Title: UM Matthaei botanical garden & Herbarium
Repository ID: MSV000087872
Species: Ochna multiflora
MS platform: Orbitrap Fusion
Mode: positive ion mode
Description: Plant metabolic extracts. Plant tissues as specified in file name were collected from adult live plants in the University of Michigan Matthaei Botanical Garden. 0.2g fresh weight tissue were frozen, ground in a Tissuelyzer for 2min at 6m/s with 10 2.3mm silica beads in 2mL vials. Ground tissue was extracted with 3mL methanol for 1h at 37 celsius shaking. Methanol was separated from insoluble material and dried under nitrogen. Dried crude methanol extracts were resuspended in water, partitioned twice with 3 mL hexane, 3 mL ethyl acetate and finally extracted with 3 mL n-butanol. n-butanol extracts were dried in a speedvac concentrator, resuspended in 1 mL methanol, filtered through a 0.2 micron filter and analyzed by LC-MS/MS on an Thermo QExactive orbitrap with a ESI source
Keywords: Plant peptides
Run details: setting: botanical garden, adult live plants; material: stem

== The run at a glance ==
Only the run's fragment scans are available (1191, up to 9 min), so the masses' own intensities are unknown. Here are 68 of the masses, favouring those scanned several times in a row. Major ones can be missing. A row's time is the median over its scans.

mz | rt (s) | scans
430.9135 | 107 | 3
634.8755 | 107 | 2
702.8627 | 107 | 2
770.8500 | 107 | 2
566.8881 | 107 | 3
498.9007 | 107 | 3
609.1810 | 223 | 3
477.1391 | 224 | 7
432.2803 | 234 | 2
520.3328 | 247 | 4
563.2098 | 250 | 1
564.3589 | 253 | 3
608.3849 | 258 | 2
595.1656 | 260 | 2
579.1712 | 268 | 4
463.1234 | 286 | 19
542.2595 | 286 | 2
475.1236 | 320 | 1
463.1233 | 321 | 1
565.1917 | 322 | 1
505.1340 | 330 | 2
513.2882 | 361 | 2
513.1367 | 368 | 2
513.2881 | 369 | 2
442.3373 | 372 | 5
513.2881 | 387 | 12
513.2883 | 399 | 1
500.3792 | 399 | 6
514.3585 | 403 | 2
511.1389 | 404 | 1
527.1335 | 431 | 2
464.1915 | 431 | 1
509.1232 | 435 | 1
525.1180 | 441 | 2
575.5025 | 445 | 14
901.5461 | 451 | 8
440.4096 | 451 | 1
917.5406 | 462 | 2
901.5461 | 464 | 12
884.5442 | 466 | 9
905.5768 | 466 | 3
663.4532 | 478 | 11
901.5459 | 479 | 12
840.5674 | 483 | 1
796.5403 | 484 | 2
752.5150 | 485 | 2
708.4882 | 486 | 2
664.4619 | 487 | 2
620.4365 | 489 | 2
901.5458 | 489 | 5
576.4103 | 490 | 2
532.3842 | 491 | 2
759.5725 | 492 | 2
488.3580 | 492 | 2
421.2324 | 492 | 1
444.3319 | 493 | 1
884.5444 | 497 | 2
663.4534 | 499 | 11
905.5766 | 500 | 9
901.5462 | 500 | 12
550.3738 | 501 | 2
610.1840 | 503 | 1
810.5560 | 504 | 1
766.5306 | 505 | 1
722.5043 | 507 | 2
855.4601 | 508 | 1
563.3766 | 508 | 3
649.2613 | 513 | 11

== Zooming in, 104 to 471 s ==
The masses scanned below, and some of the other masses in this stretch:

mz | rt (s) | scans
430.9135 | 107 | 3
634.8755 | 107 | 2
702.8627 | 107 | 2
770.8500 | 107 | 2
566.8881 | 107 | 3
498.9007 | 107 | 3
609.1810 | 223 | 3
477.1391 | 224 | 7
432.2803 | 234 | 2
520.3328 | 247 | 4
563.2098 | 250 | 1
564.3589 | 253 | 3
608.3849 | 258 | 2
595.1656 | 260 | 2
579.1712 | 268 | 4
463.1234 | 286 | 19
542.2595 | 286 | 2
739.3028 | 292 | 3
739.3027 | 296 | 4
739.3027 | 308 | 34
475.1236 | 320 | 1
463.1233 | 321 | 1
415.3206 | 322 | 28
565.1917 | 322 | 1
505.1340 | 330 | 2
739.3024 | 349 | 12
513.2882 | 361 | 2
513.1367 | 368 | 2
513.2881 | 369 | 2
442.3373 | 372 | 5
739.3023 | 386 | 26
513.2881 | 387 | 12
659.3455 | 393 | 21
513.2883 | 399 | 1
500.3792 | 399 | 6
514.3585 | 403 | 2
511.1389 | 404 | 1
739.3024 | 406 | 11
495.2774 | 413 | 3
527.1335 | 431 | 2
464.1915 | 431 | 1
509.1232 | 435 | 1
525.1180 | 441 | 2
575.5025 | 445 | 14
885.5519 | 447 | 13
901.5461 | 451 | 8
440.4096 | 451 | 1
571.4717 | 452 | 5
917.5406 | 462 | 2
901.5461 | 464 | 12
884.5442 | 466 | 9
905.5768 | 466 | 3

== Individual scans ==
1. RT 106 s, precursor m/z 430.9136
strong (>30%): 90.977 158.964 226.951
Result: Reads as salt cluster ion. Confidence 0.80.

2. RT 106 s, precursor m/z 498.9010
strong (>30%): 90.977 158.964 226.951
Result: Reads as salt cluster ion. Confidence 0.96.

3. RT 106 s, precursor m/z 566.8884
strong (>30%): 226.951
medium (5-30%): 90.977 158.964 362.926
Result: Reads as salt cluster ion. Confidence 0.80.

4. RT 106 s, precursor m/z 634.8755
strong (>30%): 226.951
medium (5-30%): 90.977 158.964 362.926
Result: Reads as salt cluster ion. Confidence 0.80.

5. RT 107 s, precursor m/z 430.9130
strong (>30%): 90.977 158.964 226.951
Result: Reads as salt cluster ion. Confidence 0.80.

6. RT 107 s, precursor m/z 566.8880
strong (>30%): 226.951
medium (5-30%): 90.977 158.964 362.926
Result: Reads as salt cluster ion. Confidence 0.80.

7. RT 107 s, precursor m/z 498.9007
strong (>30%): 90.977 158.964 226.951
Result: Reads as salt cluster ion. Confidence 0.96.

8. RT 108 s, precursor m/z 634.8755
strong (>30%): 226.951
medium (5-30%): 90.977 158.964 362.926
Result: Reads as salt cluster ion. Confidence 0.80.

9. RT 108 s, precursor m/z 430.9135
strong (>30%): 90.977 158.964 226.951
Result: Reads as salt cluster ion. Confidence 0.80.

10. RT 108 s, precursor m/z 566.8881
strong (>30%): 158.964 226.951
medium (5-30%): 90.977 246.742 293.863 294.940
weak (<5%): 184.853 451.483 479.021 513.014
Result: Reads as salt cluster ion. Confidence 0.80.

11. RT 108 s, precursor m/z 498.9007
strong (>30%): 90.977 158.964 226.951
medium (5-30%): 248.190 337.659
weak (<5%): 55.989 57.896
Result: Reads as salt cluster ion. Confidence 0.96.

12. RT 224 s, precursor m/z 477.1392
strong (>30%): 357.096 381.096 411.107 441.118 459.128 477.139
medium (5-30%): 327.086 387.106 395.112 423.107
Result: [M+H]+ of C23H24O11; a weak lead is Orientin 7,3'-dimethyl ether, COc1cc(-c2cc(=O)c3c(O)cc(OC)c(C4OC(CO)C(O)C(O)C4O)c3o2)ccc1O or something close to it. Confidence 0.52.
Assigned peaks:
477.139 precursor
459.128 C23H23O10+
441.118 C23H21O9+
423.107 C23H19O8+
411.107 C22H19O8+
395.112 C22H19O7+
387.106 C20H19O8+
381.096 C21H17O7+
357.096 C19H17O7+
327.086 C18H15O6+

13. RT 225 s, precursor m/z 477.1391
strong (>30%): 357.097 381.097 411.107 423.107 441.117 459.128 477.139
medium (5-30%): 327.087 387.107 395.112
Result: [M+H]+ of C23H24O11; a weak lead is Orientin 7,3'-dimethyl ether, COc1cc(-c2cc(=O)c3c(O)cc(OC)c(C4OC(CO)C(O)C(O)C4O)c3o2)ccc1O or something close to it. Confidence 0.52.
Assigned peaks:
477.139 precursor
459.128 C23H23O10+
441.117 C23H21O9+
423.107 C23H19O8+
411.107 C22H19O8+
395.112 C22H19O7+
387.107 C20H19O8+
381.097 C21H17O7+
357.097 C19H17O7+
327.087 C18H15O6+

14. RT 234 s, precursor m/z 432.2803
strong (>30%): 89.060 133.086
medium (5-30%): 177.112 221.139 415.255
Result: [M+NH4]+ of C18H38O10, probably Nonaethylene glycol, OCCOCCOCCOCCOCCOCCOCCOCCOCCO. Confidence 0.88. Class: Organooxygen compounds.
Ranked candidates for C18H38O10 [M+NH4]+:
Nonaethylene glycol, OCCOCCOCCOCCOCCOCCOCCOCCOCCO (88%)
other (12%)
Assigned peaks:
415.255 C18H39O10+
221.139 C10H21O5+
177.112 C8H17O4+
133.086 C6H13O3+
89.060 C4H9O2+

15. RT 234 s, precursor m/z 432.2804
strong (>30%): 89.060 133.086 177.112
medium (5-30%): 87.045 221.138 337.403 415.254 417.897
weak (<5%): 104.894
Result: [M+NH4]+ of C18H38O10, probably Nonaethylene glycol, OCCOCCOCCOCCOCCOCCOCCOCCOCCO. Confidence 0.87.
Ranked candidates for C18H38O10 [M+NH4]+:
Nonaethylene glycol, OCCOCCOCCOCCOCCOCCOCCOCCOCCO (87%)
other (13%)
Assigned peaks:
415.254 C18H39O10+
221.138 C10H21O5+
177.112 C8H17O4+
133.086 C6H13O3+
89.060 C4H9O2+
87.045 C4H7O2+

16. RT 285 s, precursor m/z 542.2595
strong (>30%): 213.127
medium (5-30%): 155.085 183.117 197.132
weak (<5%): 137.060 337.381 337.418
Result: Best ion formula, uncertain: C24H41NNaO11+. Another ion of the same compound would help confirm this. Confidence 0.66.
Assigned peaks:
213.127 C15H17O+
197.132 C15H17+
183.117 C14H15+
155.085 C12H11+
137.060 C8H9O2+

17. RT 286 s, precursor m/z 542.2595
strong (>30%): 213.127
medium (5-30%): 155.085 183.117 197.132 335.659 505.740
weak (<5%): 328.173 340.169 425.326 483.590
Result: Ranked ion formulas (unconfirmed): C26H40NO11+, score 0.49. Low-mass fragments fit 155.085 C12H11+.

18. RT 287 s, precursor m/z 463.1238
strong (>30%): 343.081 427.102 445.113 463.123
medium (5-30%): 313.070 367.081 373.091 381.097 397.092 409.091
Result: Ion formula C22H23O11+; adduct and structure open. Confidence 1.00.
Assigned peaks:
463.123 precursor
445.113 C22H21O10+
427.102 C22H19O9+
409.091 C22H17O8+
397.092 C21H17O8+
381.097 C21H17O7+
373.091 C19H17O8+
367.081 C20H15O7+
343.081 C18H15O7+
313.070 C17H13O6+

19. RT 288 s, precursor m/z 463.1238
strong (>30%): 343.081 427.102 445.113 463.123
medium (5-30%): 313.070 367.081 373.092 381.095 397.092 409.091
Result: Ion formula C22H23O11+; adduct and structure open. Confidence 1.00.
Assigned peaks:
463.123 precursor
445.113 C22H21O10+
427.102 C22H19O9+
409.091 C22H17O8+
397.092 C21H17O8+
373.092 C19H17O8+
367.081 C20H15O7+
343.081 C18H15O7+
313.070 C17H13O6+

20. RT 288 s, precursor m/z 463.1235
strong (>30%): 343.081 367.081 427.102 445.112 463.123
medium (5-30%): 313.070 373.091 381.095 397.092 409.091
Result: Ion formula C22H23O11+; adduct and structure open. Confidence 1.00.
Assigned peaks:
463.123 precursor
445.112 C22H21O10+
427.102 C22H19O9+
409.091 C22H17O8+
397.092 C21H17O8+
381.095 C21H17O7+
373.091 C19H17O8+
367.081 C20H15O7+
343.081 C18H15O7+
313.070 C17H13O6+

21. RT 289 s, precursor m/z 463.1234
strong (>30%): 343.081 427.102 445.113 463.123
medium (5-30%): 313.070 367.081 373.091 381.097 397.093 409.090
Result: Ion formula C22H23O11+; adduct and structure open. Confidence 1.00.
Assigned peaks:
463.123 precursor
445.113 C22H21O10+
427.102 C22H19O9+
397.093 C21H17O8+
381.097 C21H17O7+
373.091 C19H17O8+
367.081 C20H15O7+
343.081 C18H15O7+
313.070 C17H13O6+

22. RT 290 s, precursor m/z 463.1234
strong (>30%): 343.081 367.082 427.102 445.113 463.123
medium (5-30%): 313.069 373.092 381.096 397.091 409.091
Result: Ion formula C22H23O11+; adduct and structure open. Confidence 1.00. Class: Flavonoids.
Assigned peaks:
463.123 precursor
445.113 C22H21O10+
427.102 C22H19O9+
409.091 C22H17O8+
397.091 C21H17O8+
381.096 C21H17O7+
373.092 C19H17O8+
367.082 C20H15O7+
343.081 C18H15O7+

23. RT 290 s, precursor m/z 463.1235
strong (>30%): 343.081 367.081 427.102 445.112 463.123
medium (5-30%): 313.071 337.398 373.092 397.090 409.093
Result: Ion formula C22H23O11+; adduct and structure open. Confidence 1.00. Class: Flavonoids.
Assigned peaks:
463.123 precursor
445.112 C22H21O10+
427.102 C22H19O9+
409.093 C22H17O8+
397.090 C21H17O8+
373.092 C19H17O8+
367.081 C20H15O7+
343.081 C18H15O7+
313.071 C17H13O6+

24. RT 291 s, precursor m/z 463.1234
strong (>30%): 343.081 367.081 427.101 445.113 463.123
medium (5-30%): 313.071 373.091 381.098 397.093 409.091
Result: Ion formula C22H23O11+; adduct and structure open. Confidence 1.00.
Assigned peaks:
463.123 precursor
445.113 C22H21O10+
427.101 C22H19O9+
409.091 C22H17O8+
397.093 C21H17O8+
381.098 C21H17O7+
373.091 C19H17O8+
367.081 C20H15O7+
343.081 C18H15O7+
313.071 C17H13O6+

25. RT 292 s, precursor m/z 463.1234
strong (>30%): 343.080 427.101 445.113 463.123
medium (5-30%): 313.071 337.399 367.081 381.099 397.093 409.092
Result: Ion formula C22H23O11+; adduct and structure open. Confidence 1.00.
Assigned peaks:
463.123 precursor
445.113 C22H21O10+
427.101 C22H19O9+
409.092 C22H17O8+
397.093 C21H17O8+
381.099 C21H17O7+
367.081 C20H15O7+
343.080 C18H15O7+
313.071 C17H13O6+

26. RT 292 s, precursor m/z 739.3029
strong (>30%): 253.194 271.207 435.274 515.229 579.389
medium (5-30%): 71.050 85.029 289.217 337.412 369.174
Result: Low-mass fragments fit 85.029 C4H5O2+, 71.050 C4H7O+.

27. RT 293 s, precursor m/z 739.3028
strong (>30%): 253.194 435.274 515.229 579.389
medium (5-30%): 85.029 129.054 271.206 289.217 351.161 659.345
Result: Neutral losses: SO3 to 659.345. Low-mass fragments fit 85.029 C4H5O2+.

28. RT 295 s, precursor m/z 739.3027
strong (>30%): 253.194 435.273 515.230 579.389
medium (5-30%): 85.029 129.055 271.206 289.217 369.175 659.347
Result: Neutral losses: SO3 to 659.347. Low-mass fragments fit 129.055 C6H9O3+, 85.029 C4H5O2+.

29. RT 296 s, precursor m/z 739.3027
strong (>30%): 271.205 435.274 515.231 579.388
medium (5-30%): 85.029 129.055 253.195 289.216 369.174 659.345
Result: Neutral losses: SO3 to 659.345. Low-mass fragments fit 129.055 C6H9O3+, 85.029 C4H5O2+.

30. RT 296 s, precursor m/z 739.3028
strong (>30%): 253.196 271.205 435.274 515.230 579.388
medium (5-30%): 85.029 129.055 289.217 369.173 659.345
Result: Neutral losses: SO3 to 659.345. Low-mass fragments fit 129.055 C6H9O3+, 85.029 C4H5O2+.

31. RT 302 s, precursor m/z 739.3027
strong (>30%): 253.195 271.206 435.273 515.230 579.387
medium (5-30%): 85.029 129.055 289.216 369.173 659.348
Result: Precursor ion composition C32H56N2O11PS2+; no structure assigned.
Assigned peaks:
659.348 C32H56N2O8PS+
289.216 C19H29O2+
271.206 C19H27O+
253.195 C19H25+
129.055 C6H9O3+
85.029 C4H5O2+

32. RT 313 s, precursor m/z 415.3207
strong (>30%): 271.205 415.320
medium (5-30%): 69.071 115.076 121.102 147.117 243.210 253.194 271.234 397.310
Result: Ion formula C27H43O3+; adduct and structure open. Confidence 1.00.
Assigned peaks:
415.320 precursor
397.310 C27H41O2+
271.205 C19H27O+
253.194 C19H25+
243.210 C18H27+
147.117 C11H15+
121.102 C9H13+
115.076 C6H11O2+
69.071 C5H9+

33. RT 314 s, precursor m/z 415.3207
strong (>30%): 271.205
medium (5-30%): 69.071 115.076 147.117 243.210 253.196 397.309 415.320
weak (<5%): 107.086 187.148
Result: Ion formula C27H43O3+; adduct and structure open. Confidence 1.00.
Assigned peaks:
415.320 precursor
397.309 C27H41O2+
271.205 C19H27O+
253.196 C19H25+
243.210 C18H27+
187.148 C14H19+
147.117 C11H15+
115.076 C6H11O2+
107.086 C8H11+
69.071 C5H9+

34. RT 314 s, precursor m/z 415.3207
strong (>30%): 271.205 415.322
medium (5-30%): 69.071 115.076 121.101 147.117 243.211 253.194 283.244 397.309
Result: Ion formula C27H43O3+; adduct and structure open. Confidence 1.00. Class: Prenol lipids.
Assigned peaks:
415.322 precursor
397.309 C27H41O2+
283.244 C21H31+
271.205 C19H27O+
253.194 C19H25+
243.211 C18H27+
147.117 C11H15+
121.101 C9H13+
115.076 C6H11O2+
69.071 C5H9+

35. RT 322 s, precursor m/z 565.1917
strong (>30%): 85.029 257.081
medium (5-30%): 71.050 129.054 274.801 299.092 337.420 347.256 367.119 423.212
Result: [M+H]+ of C27H32O13; a weak lead is CC1OC(OCC2OC(Oc3cc(O)c4c(c3)OC(c3ccccc3)CC4=O)C(O)C(O)C2O)C(O)C(O)C1O or something close to it. Confidence 0.52. Class: Flavonoids.
Ranked candidates for C27H32O13 [M+H]+:
CC1OC(OCC2OC(Oc3cc(O)c4c(c3)OC(c3ccccc3)CC4=O)C(O)C(O)C2O)C(O)C(O)C1O (33%)
Pinocembrin 7-rhamnosylglucoside, CC1OC(OC2C(Oc3cc(O)c4c(c3)OC(c3ccccc3)CC4=O)OC(CO)C(O)C2O)C(O)C(O)C1O (11%)
other (56%)
Assigned peaks:
367.119 C21H19O6+
299.092 C17H15O5+
257.081 C15H13O4+
129.054 C6H9O3+
85.029 C4H5O2+
71.050 C4H7O+

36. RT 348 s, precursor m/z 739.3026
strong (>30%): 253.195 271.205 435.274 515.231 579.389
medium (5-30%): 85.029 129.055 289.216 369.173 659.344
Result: Neutral losses: SO3 to 659.344. Low-mass fragments fit 85.029 C4H5O2+.

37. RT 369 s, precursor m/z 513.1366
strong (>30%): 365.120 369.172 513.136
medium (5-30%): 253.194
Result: C24H26NaO11+; most likely C24H26O11 as [M+Na]+. No structure assigned. Confidence 0.89.
Ranked candidates for C24H26O11 [M+Na]+:
O=C(O)c1ccccc1C(=O)OCCOCCOC(=O)c1ccccc1C(=O)OCCOCCO (in silico) (18%)
O=C(O)c1ccccc1C(=O)OCCOCCOCCOCCOC(=O)c1ccccc1C(=O)O (3%)
other (79%)
Assigned peaks:
513.136 precursor
365.120 C16H22NaO8+

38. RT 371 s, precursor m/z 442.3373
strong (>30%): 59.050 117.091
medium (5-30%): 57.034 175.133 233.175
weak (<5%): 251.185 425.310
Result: [M+NH4]+ of C21H44O8, probably PPG (7), CC(O)COC(C)COC(C)COC(C)COC(C)COC(C)COC(C)CO. Confidence 0.86.
Ranked candidates for C21H44O8 [M+NH4]+:
PPG (7), CC(O)COC(C)COC(C)COC(C)COC(C)COC(C)COC(C)CO (86%)
CC(O)COCC(C)OCC(C)OCC(C)OCC(C)OCC(C)OCC(C)O (3%)
other (11%)
Assigned peaks:
425.310 C21H45O8+
251.185 C12H27O5+
233.175 C12H25O4+
175.133 C9H19O3+
117.091 C6H13O2+
59.050 C3H7O+
57.034 C3H5O+

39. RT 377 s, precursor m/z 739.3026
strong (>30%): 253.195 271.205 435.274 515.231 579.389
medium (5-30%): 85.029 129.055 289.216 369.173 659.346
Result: Neutral losses: SO3 to 659.346. Low-mass fragments fit 129.055 C6H9O3+, 85.029 C4H5O2+.

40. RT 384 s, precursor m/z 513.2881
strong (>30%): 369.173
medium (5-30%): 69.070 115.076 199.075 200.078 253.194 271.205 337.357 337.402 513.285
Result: C27H45O7S+; most likely C27H44O7S as [M+H]+. No structure assigned. Confidence 0.91.
Assigned peaks:
513.285 precursor
369.173 C19H29O5S+
271.205 C19H27O+
253.194 C19H25+
199.075 C13H11O2+
115.076 C6H11O2+
69.070 C5H9+

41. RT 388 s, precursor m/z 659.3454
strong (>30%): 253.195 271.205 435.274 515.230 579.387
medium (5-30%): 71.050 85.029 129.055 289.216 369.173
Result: [M+H]+ of C33H54O11S; a weak lead is CC1CCC2(OC1)OC1CC3C4CCC5CC(O)CC(OC6OC(C)C(OS(=O)(=O)O)C(O)C6O)C5(C)C4CCC3(C)C1C2C or something close to it. Confidence 0.51.
Ranked candidates for C33H54O11S [M+H]+:
CC1CCC2(OC1)OC1CC3C4CCC5CC(O)CC(OC6OC(C)C(OS(=O)(=O)O)C(O)C6O)C5(C)C4CCC3(C)C1C2C (13%)
CC1CCC2(OC1)OC1CC3C4CCC5CC(OS(=O)(=O)O)CC(OC6OC(C)C(O)C(O)C6O)C5(C)C4CCC3(C)C1C2C (in silico) (3%)
other (84%)
Assigned peaks:
579.387 C33H55O8+
515.230 C25H39O9S+
435.274 C25H39O6+
369.173 C19H29O5S+
289.216 C19H29O2+
271.205 C19H27O+
253.195 C19H25+
129.055 C6H9O3+
85.029 C4H5O2+
71.050 C4H7O+

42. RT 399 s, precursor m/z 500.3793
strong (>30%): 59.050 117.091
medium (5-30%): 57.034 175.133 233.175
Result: [M+NH4]+ of C24H50O9, probably PPG (8), CC(O)COC(C)COC(C)COC(C)COC(C)COC(C)COC(C)COC(C)CO. Confidence 0.72.
Ranked candidates for C24H50O9 [M+NH4]+:
PPG (8), CC(O)COC(C)COC(C)COC(C)COC(C)COC(C)COC(C)COC(C)CO (72%)
CC(O)COC(C)COC(C)COC(C)COCC(C)OCC(C)OCC(C)OCC(C)O (6%)
other (22%)
Assigned peaks:
233.175 C12H25O4+
175.133 C9H19O3+
117.091 C6H13O2+
59.050 C3H7O+
57.034 C3H5O+

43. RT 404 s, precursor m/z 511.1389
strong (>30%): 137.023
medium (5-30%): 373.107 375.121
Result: Best ion formula, uncertain: C30H23O8+. Confidence 0.88.
Ranked candidates:
O=C1c2ccc(O)cc2OC(c2ccc(O)cc2)C1C1C(=O)c2ccc(O)cc2OC1c1ccc(O)cc1 as [M+H]+ (17%)
O=C(c1ccc(O)cc1O)C1C(c2ccc(O)cc2)OC(c2ccc(O)cc2)C1C(=O)c1ccc(O)cc1O as [M+H-H2O]+ (3%)
other (80%)
Assigned peaks:
373.107 C23H17O5+
137.023 C7H5O3+

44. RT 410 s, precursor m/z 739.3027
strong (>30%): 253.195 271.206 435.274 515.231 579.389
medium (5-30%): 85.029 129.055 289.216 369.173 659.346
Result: Neutral losses: SO3 to 659.346. Low-mass fragments fit 85.029 C4H5O2+.

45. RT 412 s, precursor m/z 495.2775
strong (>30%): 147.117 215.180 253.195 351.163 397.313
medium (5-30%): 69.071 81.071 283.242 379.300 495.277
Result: C27H43O6S+; most likely C27H42O6S as [M+H]+. No structure assigned. Confidence 0.86.
Ranked candidates for C27H42O6S [M+H]+:
CC1CCC2(OC1)OC1CC3C4CC=C5CC(OS(=O)(=O)O)CCC5(C)C4CCC3(C)C1C2C (in silico) (16%)
other (84%)
Assigned peaks:
495.277 precursor
351.163 C19H27O4S+
283.242 C21H31+
253.195 C19H25+
215.180 C16H23+
147.117 C11H15+
81.071 C6H9+
69.071 C5H9+

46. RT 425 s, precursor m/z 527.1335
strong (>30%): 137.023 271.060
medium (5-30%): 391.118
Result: C30H23O9+; most likely C30H22O9 as [M+H]+. No structure assigned. Confidence 0.77.
Assigned peaks:
391.118 C23H19O6+
271.060 C15H11O5+
137.023 C7H5O3+

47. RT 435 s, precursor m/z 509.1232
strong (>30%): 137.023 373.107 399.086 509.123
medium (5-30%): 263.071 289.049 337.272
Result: Best ion formula, uncertain: C30H21O8+. Confidence 0.75.
Assigned peaks:
509.123 precursor
399.086 C24H15O6+
373.107 C23H17O5+
263.071 C17H11O3+
137.023 C7H5O3+

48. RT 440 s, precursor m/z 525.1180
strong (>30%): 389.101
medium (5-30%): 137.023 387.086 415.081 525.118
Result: C30H21O9+; most likely C30H20O9 as [M+H]+. No structure assigned. Confidence 0.88.
Ranked candidates for C30H20O9 [M+H]+:
O=C1c2ccc(O)cc2OC(c2ccc(O)cc2)C1c1c(O)cc(O)c2c(=O)cc(-c3ccc(O)cc3)oc12 (in silico) (12%)
other (88%)
Assigned peaks:
525.118 precursor
415.081 C24H15O7+
389.101 C23H17O6+
387.086 C23H15O6+
137.023 C7H5O3+

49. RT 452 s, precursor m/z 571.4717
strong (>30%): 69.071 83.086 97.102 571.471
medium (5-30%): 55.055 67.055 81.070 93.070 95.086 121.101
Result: Best ion formula, uncertain: C37H63O4+.
Assigned peaks:
571.471 precursor
121.101 C9H13+
97.102 C7H13+
95.086 C7H11+
93.070 C7H9+
83.086 C6H11+
81.070 C6H9+
69.071 C5H9+
67.055 C5H7+
55.055 C4H7+

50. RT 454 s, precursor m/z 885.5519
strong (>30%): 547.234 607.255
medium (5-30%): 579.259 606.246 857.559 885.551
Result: [M+H]+ of C55H72N4O6; a weak lead is Pheophytin-b, C=Cc1c(C)c2cc3nc(c4c5[nH]c(cc6nc(cc1[nH]2)C(C=O)=C6CC)c(C)c5C(=O)C4C(=O)OC)C(CCC(=O)OCC=C(C)CCCC(C)CCCC(C)CCCC(C)C)C3C or something close to it. Confidence 0.67. Class: Tetrapyrroles and derivatives.
Assigned peaks:
885.551 precursor
857.559 C54H73N4O5+
607.255 C35H35N4O6+
606.246 C35H34N4O6+•
579.259 C34H35N4O5+
547.234 C33H31N4O4+

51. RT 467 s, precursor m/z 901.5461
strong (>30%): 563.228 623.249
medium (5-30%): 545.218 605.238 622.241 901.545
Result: [M+H]+ of C55H72N4O7; a weak lead is C=CC1=C(C)C2=NC1=CC1=NC(=C(CC)C1=CO)C=c1[nH]c3c(c1C)C(=O)C(O)(C(=O)OC)C=3C1=NC(=C2)C(C)C1CCC(=O)OCC=C(C)CCCC(C)CCCC(C)CCCC(C)C or something close to it. Confidence 0.51.
Assigned peaks:
901.545 precursor
623.249 C35H35N4O7+
622.241 C35H34N4O7+•
605.238 C35H33N4O6+
563.228 C33H31N4O5+
545.218 C33H29N4O4+

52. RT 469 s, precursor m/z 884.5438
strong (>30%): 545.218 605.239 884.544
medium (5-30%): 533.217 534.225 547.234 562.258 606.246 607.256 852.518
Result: Best ion formula, uncertain: C55H71N4O6+. The selected precursor is its M+1 isotope peak. Confidence 0.55.

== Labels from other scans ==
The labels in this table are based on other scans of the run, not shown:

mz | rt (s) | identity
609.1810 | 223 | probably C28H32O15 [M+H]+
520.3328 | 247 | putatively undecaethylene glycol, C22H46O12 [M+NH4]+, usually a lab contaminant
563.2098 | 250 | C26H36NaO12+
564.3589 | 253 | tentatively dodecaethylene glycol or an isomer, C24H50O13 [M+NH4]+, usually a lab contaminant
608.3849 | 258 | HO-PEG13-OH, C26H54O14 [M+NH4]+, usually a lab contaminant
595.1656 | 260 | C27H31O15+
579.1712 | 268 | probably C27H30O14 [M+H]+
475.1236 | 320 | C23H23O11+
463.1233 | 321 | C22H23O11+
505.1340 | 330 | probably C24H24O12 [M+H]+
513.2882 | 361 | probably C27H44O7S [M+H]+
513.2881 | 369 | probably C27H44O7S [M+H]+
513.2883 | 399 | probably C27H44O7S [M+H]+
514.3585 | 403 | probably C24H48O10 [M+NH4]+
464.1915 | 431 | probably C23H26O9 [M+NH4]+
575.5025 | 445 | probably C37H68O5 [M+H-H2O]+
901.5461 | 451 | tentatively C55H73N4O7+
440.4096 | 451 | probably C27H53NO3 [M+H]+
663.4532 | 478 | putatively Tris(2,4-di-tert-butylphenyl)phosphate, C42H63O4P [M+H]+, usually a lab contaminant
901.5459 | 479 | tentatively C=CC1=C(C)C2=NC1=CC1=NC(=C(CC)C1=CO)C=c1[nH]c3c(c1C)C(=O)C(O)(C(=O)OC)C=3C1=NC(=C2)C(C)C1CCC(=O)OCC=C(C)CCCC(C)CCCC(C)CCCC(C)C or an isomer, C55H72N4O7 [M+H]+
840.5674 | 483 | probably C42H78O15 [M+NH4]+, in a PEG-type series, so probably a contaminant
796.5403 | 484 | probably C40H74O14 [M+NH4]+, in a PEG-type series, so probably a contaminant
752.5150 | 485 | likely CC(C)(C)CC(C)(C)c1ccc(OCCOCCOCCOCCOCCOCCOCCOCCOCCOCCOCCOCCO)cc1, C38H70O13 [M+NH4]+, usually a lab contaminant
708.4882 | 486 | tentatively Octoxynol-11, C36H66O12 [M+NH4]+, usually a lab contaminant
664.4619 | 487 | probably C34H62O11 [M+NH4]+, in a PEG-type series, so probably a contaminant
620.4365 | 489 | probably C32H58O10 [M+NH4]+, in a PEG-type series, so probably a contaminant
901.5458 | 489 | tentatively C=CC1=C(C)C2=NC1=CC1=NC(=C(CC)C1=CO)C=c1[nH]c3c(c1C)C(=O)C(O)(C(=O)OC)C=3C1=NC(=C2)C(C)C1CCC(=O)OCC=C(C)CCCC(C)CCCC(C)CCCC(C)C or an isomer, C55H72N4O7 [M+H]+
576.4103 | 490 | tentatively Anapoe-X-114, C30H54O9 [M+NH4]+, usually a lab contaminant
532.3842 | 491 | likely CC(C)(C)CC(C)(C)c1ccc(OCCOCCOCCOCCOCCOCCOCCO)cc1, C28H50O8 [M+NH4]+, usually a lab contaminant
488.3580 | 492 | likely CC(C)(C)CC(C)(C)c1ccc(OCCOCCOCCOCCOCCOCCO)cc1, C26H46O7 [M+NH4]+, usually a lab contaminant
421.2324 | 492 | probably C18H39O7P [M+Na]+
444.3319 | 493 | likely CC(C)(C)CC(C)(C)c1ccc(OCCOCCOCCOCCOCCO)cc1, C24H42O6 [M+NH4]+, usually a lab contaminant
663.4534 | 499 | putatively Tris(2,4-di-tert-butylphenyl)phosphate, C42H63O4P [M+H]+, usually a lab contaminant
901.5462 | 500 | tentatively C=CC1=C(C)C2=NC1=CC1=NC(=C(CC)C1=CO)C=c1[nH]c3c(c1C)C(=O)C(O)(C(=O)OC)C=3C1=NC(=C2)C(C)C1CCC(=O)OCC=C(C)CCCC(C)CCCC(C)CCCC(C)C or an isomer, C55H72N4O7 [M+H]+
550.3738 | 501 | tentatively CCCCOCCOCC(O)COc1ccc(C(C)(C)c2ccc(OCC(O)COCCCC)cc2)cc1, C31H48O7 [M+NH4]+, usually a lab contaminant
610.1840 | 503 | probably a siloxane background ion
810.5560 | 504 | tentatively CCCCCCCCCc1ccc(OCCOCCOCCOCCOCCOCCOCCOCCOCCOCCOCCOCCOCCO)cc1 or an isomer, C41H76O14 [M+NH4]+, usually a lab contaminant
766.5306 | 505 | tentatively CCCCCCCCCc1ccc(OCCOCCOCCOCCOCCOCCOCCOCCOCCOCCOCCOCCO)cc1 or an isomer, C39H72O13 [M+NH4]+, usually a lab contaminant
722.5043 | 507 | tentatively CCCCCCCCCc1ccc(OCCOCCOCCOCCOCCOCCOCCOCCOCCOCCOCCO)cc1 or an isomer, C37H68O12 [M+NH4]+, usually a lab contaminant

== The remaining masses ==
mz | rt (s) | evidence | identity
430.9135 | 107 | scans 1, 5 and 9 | probably a salt cluster ion
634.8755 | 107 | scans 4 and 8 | probably a salt cluster ion
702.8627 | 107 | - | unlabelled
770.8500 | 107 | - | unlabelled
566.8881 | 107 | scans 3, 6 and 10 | probably a salt cluster ion
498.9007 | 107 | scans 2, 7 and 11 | probably a salt cluster ion
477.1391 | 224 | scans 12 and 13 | tentatively Orientin 7,3'-dimethyl ether or an isomer, C23H24O11 [M+H]+
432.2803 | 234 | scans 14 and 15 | likely Nonaethylene glycol, C18H38O10 [M+NH4]+, usually a lab contaminant
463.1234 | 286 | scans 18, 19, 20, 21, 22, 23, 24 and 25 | C22H23O11+
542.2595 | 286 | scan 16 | tentatively C24H41NNaO11+
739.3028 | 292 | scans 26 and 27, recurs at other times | unlabelled (perhaps background, or a peak's tail)
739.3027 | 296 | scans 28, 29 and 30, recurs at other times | unlabelled (perhaps background, or a peak's tail)
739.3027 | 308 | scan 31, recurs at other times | C32H56N2O11PS2+ (perhaps background, or a peak's tail)
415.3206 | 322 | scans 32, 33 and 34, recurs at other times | C27H43O3+ (perhaps background, or a peak's tail)
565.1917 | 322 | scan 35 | tentatively CC1OC(OCC2OC(Oc3cc(O)c4c(c3)OC(c3ccccc3)CC4=O)C(O)C(O)C2O)C(O)C(O)C1O or an isomer, C27H32O13 [M+H]+
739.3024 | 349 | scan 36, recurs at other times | unlabelled (perhaps background, or a peak's tail)
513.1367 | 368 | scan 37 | probably C24H26O11 [M+Na]+
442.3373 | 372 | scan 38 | likely PPG (7), C21H44O8 [M+NH4]+, usually a lab contaminant
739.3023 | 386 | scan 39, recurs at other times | unlabelled (perhaps background, or a peak's tail)
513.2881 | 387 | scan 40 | probably C27H44O7S [M+H]+
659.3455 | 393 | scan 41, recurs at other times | tentatively CC1CCC2(OC1)OC1CC3C4CCC5CC(O)CC(OC6OC(C)C(OS(=O)(=O)O)C(O)C6O)C5(C)C4CCC3(C)C1C2C or an isomer, C33H54O11S [M+H]+ (perhaps background, or a peak's tail)
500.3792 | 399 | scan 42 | likely PPG (8), C24H50O9 [M+NH4]+, usually a lab contaminant
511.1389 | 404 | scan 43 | tentatively C30H23O8+
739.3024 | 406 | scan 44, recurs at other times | unlabelled (perhaps background, or a peak's tail)
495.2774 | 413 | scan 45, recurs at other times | probably C27H42O6S [M+H]+ (perhaps background, or a peak's tail)
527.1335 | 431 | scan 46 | probably C30H22O9 [M+H]+
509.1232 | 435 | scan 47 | tentatively C30H21O8+
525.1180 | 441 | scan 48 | probably C30H20O9 [M+H]+
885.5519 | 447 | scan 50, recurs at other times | tentatively Pheophytin-b or an isomer, C55H72N4O6 [M+H]+ (perhaps background, or a peak's tail)
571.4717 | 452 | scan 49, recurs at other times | tentatively C37H63O4+ (perhaps background, or a peak's tail)
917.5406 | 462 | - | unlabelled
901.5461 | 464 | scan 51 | tentatively C=CC1=C(C)C2=NC1=CC1=NC(=C(CC)C1=CO)C=c1[nH]c3c(c1C)C(=O)C(O)(C(=O)OC)C=3C1=NC(=C2)C(C)C1CCC(=O)OCC=C(C)CCCC(C)CCCC(C)CCCC(C)C or an isomer, C55H72N4O7 [M+H]+
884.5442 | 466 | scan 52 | perhaps an isotope peak of C55H71N4O6+
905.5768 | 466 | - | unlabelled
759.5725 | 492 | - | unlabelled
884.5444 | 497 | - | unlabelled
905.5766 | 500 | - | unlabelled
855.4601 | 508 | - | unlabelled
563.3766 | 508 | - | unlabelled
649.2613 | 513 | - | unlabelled